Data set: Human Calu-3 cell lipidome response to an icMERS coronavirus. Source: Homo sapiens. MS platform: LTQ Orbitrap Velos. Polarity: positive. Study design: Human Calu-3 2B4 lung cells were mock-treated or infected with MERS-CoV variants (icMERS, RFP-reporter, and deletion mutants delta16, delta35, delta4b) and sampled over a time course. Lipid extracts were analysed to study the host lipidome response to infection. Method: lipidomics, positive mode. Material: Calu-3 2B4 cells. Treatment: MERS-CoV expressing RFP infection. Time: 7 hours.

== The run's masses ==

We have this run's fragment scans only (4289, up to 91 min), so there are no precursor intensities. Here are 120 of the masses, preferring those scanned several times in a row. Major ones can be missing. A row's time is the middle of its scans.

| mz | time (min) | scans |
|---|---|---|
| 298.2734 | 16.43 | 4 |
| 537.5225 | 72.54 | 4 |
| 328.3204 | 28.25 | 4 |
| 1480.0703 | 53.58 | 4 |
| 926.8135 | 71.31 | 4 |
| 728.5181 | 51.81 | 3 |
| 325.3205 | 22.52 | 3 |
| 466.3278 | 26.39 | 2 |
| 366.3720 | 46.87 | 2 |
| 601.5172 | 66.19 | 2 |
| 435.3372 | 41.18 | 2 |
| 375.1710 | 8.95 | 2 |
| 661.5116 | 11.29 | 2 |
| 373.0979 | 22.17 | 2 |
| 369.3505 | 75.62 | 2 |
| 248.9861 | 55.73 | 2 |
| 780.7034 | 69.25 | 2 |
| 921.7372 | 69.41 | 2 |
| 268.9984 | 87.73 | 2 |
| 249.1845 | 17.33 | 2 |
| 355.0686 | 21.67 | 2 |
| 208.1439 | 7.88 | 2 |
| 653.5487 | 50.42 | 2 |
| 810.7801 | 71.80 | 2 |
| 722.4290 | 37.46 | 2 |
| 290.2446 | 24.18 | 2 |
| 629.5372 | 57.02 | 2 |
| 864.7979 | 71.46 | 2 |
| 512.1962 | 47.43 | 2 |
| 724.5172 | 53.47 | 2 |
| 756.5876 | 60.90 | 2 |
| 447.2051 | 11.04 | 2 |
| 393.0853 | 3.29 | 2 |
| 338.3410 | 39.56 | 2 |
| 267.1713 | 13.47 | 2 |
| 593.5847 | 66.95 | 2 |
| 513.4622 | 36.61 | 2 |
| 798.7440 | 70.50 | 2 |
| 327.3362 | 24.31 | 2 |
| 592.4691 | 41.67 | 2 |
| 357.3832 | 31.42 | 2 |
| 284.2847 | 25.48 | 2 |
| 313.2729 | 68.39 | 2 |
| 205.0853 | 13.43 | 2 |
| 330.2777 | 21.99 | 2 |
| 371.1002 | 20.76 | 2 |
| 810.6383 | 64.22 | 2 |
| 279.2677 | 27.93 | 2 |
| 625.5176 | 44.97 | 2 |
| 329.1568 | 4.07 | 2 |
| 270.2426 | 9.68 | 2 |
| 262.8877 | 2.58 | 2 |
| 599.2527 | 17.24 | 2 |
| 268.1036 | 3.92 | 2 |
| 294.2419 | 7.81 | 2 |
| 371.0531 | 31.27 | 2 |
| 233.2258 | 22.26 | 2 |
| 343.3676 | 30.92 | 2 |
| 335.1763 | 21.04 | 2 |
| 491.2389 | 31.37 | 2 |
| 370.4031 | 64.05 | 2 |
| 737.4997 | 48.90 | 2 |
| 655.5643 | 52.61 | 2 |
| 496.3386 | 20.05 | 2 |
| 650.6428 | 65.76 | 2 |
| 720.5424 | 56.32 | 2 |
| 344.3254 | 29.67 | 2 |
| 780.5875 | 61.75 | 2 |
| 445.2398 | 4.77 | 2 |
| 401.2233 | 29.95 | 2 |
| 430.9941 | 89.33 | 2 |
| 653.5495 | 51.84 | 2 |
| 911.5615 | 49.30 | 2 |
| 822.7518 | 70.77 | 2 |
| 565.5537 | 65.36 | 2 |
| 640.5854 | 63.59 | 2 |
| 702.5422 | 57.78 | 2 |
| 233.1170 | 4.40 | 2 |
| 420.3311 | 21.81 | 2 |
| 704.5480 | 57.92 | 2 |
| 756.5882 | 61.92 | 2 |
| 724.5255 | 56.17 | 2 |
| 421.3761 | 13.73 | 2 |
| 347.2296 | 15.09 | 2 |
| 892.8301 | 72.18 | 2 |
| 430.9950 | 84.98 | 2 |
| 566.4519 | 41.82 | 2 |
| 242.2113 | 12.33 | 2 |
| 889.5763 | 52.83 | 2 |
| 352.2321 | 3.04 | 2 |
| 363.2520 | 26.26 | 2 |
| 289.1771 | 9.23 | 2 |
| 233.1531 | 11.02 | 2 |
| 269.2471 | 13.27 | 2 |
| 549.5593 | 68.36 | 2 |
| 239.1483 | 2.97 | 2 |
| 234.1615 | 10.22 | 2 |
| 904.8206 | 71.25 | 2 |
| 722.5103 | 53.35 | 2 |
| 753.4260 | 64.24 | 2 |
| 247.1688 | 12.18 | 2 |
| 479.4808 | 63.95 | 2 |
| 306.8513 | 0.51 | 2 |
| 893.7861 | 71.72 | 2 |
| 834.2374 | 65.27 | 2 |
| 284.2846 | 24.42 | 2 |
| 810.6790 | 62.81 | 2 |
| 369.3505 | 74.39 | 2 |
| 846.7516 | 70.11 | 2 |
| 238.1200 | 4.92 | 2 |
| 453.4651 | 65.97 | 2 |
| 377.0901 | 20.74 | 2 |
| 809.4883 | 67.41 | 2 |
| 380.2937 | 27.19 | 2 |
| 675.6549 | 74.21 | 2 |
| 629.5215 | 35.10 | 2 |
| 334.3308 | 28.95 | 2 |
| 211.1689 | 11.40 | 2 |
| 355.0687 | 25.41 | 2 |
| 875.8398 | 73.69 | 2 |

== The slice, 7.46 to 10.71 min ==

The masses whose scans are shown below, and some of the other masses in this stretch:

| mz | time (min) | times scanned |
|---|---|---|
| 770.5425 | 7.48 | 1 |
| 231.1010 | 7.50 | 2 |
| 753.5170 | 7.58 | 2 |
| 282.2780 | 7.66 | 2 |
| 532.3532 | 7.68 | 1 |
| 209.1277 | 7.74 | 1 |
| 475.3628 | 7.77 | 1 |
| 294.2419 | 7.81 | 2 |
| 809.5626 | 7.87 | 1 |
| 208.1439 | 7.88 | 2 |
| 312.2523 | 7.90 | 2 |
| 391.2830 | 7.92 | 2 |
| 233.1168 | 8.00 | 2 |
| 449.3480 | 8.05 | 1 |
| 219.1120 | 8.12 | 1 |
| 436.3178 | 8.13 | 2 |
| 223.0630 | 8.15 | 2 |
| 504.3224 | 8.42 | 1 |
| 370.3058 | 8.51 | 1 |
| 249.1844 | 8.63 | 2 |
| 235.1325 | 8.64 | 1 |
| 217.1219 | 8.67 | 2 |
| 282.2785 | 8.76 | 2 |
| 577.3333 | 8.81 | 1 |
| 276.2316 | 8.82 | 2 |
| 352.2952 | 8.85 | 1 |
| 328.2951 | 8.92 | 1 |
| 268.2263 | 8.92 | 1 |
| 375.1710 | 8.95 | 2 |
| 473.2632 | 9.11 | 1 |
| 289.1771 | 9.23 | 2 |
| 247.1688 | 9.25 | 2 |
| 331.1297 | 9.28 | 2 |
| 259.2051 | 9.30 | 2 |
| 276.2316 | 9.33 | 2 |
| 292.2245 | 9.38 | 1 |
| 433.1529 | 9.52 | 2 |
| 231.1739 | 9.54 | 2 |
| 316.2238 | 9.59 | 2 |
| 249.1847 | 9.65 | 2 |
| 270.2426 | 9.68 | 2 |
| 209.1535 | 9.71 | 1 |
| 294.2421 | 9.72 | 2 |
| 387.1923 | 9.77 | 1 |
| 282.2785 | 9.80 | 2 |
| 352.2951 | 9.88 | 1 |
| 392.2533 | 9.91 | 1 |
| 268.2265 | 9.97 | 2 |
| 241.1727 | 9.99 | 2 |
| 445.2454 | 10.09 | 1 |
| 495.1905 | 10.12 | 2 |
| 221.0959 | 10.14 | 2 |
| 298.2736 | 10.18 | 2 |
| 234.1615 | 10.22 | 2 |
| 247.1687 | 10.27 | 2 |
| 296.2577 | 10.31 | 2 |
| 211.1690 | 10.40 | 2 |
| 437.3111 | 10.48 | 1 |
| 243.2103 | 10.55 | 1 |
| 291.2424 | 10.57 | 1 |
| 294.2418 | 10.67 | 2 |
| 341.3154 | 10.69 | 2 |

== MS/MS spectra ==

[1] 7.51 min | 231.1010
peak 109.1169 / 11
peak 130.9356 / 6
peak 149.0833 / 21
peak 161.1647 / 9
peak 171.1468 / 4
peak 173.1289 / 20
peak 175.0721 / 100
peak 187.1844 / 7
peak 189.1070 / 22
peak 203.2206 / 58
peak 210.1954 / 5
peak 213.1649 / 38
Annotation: Ion formula C14H15O3+; adduct and structure open. A better scan would help confirm this. Some main peaks are unassigned, so the spectrum may be mixed.

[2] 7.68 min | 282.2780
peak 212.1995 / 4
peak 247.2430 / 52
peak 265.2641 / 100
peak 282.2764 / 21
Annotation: Tentative composition C18H36NO+. Some main peaks are unassigned, so the spectrum may be mixed.

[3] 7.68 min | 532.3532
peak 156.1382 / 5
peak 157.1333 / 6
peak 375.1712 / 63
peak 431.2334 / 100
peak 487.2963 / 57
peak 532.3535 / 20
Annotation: Neutral losses: C2H7N to 487.2963. Low-mass fragments fit 157.1333 C8H17N2O+, 156.1382 C9H18NO+. No confident formula. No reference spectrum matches.

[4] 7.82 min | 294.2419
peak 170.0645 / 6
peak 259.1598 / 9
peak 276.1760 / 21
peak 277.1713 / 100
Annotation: Tentative composition C18H32NO2+. Some main peaks are unassigned, so the spectrum may be mixed.

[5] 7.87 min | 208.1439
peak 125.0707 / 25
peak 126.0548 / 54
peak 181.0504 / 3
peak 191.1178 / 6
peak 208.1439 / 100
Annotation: Tentative composition C11H18N3O+.

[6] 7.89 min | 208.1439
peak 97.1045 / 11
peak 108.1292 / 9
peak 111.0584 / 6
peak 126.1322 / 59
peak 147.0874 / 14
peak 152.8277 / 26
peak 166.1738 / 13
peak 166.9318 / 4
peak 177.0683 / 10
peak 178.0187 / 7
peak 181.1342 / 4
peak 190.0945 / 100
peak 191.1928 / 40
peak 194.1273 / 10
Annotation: Tentative composition C11H18N3O+. A better scan would help confirm this. Some main peaks are unassigned, so the spectrum may be mixed.

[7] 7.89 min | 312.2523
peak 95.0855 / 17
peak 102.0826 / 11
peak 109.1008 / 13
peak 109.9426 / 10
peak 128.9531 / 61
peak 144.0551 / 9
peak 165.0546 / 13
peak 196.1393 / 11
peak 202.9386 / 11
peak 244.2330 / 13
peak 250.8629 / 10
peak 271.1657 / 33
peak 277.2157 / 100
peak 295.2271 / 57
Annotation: Tentative composition C18H34NO3+. Another ion of the same compound would help confirm this.
Peak assignments: m/z 295.2271 C18H31O3+ (NH3 lost) | m/z 277.2157 C18H29O2+ (H2O + NH3 lost) | m/z 109.1008 C8H13+ | m/z 95.0855 C7H11+

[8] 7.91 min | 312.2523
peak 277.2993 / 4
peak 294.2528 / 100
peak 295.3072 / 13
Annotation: Tentative composition C18H34NO3+. Another ion of the same compound would help confirm this. Some main peaks are unassigned, so the spectrum may be mixed.

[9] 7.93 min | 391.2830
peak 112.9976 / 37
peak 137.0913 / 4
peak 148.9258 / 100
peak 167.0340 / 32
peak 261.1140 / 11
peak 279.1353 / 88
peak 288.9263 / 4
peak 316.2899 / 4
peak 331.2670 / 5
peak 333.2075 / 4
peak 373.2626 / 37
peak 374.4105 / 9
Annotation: Tentative composition C24H39O4+. Some main peaks are unassigned, so the spectrum may be mixed.

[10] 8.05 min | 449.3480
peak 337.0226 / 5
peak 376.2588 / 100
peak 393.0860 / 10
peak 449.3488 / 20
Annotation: Tentative formulas, best first: C25H45N4O3+, score 0.19. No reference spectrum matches.

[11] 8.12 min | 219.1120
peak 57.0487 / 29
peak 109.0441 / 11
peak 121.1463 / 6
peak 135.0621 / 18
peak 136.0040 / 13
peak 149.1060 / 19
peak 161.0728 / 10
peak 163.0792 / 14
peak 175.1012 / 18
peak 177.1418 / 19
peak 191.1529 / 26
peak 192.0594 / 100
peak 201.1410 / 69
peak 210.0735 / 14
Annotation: Tentative composition C12H15N2O2+. A better scan would help confirm this.

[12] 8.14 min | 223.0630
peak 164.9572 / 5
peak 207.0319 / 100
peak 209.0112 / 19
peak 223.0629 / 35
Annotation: Reads as siloxane background ion.

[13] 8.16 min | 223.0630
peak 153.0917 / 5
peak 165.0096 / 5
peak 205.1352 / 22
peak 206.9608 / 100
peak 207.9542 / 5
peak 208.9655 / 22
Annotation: Reads as siloxane background ion. A better scan would help confirm this.

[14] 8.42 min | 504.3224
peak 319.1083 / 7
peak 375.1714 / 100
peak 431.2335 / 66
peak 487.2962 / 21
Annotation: Tentative composition C29H47NO4P+.
Candidates for C29H43O4P [M+NH4]+, with the chance of each: CC(C)(C)c1cc2c(c(C(C)(C)C)c1)OP(=O)(O)Oc1c(cc(C(C)(C)C)cc1C(C)(C)C)C2 (0.47) | other (0.53)
Peak assignments: m/z 487.2962 C29H44O4P+ (NH3 lost) | m/z 431.2335 C25H36O4P+ (C4H11N lost) | m/z 375.1714 C21H28O4P+ (C8H19N lost) | m/z 319.1083 C17H20O4P+ (C12H27N lost)

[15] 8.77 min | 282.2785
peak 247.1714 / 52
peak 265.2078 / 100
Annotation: Tentative composition C18H36NO+. Some main peaks are unassigned, so the spectrum may be mixed.

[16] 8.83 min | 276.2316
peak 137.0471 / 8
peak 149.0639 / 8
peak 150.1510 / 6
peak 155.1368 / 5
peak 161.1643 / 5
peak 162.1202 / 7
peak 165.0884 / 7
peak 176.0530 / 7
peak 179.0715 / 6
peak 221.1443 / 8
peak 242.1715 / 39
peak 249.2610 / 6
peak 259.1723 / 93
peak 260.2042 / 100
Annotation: Ion formula C18H30NO+; adduct and structure open. A better scan would help confirm this. Some main peaks are unassigned, so the spectrum may be mixed.

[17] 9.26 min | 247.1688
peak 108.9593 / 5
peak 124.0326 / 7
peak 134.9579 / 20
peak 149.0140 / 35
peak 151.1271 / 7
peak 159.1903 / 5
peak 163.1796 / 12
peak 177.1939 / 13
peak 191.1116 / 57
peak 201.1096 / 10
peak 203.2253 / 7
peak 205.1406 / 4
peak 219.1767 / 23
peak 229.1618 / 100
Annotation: Ion formula C16H23O2+; adduct and structure open. A better scan would help confirm this.

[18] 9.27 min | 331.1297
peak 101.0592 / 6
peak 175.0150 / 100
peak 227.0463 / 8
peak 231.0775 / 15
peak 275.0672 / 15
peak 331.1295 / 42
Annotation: Tentative composition C15H24O6P+.
Candidates for C15H23O6P [M+H]+, with the chance of each: CCCCOP(=O)(OCC1(CO)COC1)Oc1ccccc1 (in silico) (0.15) | other (0.85)
Peak assignments: m/z 331.1295 precursor | m/z 275.0672 C11H16O6P+ (C4H8 lost) | m/z 231.0775 C10H16O4P+ (C5H8O2 lost) | m/z 227.0463 C10H12O4P+ (C5H12O2 lost) | m/z 175.0150 C6H8O4P+ (C9H16O2 lost) | m/z 101.0592 C5H9O2+

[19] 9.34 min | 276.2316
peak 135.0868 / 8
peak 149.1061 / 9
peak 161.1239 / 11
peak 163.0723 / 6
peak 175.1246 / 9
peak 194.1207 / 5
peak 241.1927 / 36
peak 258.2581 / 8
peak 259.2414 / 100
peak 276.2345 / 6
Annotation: Ion formula C18H30NO+; adduct and structure open. A better scan would help confirm this. Some main peaks are unassigned, so the spectrum may be mixed.

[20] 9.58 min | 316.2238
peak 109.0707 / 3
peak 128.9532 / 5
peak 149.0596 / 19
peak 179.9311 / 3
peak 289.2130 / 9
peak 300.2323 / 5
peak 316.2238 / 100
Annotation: Tentative composition C18H31NNaO2+. Another ion of the same compound would help confirm this.
Peak assignments: m/z 316.2238 precursor | m/z 289.2130 C17H30NaO2+ (HCN lost) | m/z 149.0596 C9H9O2+

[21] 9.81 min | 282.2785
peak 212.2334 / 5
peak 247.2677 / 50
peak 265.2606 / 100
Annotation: Tentative composition C18H36NO+. Some main peaks are unassigned, so the spectrum may be mixed.

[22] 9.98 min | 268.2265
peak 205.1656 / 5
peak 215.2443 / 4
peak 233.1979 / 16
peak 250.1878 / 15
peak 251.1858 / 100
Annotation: Ion formula C16H30NO2+; adduct and structure open. A better scan would help confirm this.

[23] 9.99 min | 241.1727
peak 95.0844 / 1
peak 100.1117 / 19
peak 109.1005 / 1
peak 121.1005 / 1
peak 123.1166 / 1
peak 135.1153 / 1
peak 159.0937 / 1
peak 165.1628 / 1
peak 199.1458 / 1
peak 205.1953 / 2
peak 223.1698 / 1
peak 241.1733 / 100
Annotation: Low-mass fragments fit 123.1166 C9H15+, 109.1005 C8H13+, 100.1117 C6H14N+. Tentative formulas, best first: C13H25N2S+, score 0.25. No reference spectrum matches.

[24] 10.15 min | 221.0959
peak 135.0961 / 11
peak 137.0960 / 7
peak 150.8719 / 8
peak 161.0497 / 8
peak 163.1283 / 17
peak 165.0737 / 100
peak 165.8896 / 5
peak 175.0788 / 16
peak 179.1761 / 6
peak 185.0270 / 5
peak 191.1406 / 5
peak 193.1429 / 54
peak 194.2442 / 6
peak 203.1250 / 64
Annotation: Tentative composition C16H13O+. A better scan would help confirm this. Some main peaks are unassigned, so the spectrum may be mixed.

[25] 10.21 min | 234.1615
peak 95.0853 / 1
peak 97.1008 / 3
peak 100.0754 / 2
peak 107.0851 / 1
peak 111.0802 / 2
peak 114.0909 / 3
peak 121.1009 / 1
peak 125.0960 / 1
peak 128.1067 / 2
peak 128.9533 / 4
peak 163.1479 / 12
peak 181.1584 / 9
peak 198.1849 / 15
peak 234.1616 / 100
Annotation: Tentative composition C12H25ClNO+. A better scan would help confirm this.

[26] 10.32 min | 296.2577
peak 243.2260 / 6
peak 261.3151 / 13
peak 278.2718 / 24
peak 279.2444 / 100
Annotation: Ion formula C18H34NO2+; adduct and structure open. A better scan would help confirm this. Some main peaks are unassigned, so the spectrum may be mixed.

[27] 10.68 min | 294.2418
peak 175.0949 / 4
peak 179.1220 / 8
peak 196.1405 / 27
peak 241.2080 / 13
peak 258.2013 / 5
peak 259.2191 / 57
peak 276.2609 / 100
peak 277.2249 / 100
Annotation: Ion formula C18H32NO2+; adduct and structure open. A better scan would help confirm this. Some main peaks are unassigned, so the spectrum may be mixed.

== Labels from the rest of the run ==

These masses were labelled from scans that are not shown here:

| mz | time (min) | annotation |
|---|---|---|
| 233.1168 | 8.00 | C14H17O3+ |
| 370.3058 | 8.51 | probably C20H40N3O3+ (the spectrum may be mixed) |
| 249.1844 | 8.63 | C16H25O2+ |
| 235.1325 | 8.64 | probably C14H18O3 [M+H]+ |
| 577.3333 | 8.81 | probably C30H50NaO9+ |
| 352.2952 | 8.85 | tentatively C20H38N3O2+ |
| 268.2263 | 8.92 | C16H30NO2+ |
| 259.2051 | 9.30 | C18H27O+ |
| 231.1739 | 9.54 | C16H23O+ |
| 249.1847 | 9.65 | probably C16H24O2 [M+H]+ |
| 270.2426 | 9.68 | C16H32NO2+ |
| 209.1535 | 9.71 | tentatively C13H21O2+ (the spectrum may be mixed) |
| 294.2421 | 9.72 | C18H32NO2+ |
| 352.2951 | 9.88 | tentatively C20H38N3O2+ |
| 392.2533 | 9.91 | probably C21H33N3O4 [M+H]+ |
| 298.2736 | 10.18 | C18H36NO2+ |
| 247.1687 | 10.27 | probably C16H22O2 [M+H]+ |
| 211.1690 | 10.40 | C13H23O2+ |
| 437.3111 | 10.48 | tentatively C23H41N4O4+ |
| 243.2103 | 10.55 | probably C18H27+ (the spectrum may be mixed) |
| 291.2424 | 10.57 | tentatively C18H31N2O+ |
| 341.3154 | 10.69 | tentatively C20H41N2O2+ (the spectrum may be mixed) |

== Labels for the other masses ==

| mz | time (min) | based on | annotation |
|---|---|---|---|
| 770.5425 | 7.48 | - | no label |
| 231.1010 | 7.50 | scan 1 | probably C14H15O3+ (the spectrum may be mixed) |
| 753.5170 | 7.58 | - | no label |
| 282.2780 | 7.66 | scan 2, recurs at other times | tentatively C18H36NO+ (the spectrum may be mixed) (perhaps background, or a peak's tail) |
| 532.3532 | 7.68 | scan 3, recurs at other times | no label (perhaps background, or a peak's tail) |
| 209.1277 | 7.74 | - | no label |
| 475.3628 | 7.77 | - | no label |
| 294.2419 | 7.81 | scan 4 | tentatively C18H32NO2+ (the spectrum may be mixed) |
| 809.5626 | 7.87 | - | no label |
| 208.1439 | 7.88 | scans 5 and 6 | tentatively C11H18N3O+ |
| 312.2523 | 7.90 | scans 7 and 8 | tentatively C18H34NO3+ |
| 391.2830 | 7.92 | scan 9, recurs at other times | tentatively C24H39O4+ (the spectrum may be mixed) (perhaps background, or a peak's tail) |
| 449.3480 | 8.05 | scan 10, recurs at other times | no label (perhaps background, or a peak's tail) |
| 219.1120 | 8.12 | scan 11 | tentatively C12H15N2O2+ |
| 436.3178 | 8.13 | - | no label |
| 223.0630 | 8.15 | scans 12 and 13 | probably a siloxane background ion |
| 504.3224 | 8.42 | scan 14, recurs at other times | tentatively C29H47NO4P+ (perhaps background, or a peak's tail) |
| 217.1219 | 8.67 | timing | probably [M+H-H2O]+ of the molecule that gives 235.1325 (C14H18O3) |
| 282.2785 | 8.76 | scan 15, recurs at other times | tentatively C18H36NO+ (the spectrum may be mixed) (perhaps background, or a peak's tail) |
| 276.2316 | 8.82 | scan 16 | probably C18H30NO+ (the spectrum may be mixed) |
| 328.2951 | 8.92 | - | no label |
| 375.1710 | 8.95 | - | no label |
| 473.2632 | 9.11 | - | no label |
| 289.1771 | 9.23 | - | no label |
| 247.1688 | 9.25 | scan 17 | probably C16H23O2+ |
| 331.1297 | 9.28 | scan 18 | tentatively C15H24O6P+ |
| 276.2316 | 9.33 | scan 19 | probably C18H30NO+ (the spectrum may be mixed) |
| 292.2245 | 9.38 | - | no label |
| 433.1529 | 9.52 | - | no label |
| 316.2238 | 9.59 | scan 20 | tentatively C18H31NNaO2+ |
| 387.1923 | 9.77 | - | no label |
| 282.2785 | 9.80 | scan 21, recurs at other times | tentatively C18H36NO+ (the spectrum may be mixed) (perhaps background, or a peak's tail) |
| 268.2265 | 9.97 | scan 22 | probably C16H30NO2+ |
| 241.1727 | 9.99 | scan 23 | no label |
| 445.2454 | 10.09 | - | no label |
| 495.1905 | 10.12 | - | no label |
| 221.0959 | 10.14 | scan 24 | tentatively C16H13O+ (the spectrum may be mixed) |
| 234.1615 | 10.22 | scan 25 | tentatively C12H25ClNO+ |
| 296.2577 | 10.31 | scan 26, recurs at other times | probably C18H34NO2+ (the spectrum may be mixed) (perhaps background, or a peak's tail) |
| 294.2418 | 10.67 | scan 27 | probably C18H32NO2+ (the spectrum may be mixed) |

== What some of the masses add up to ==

- At 8.64 min, 2 masses probably come from one molecule, C14H18O3: 235.1325 [M+H]+ and 217.1219 [M+H-H2O]+.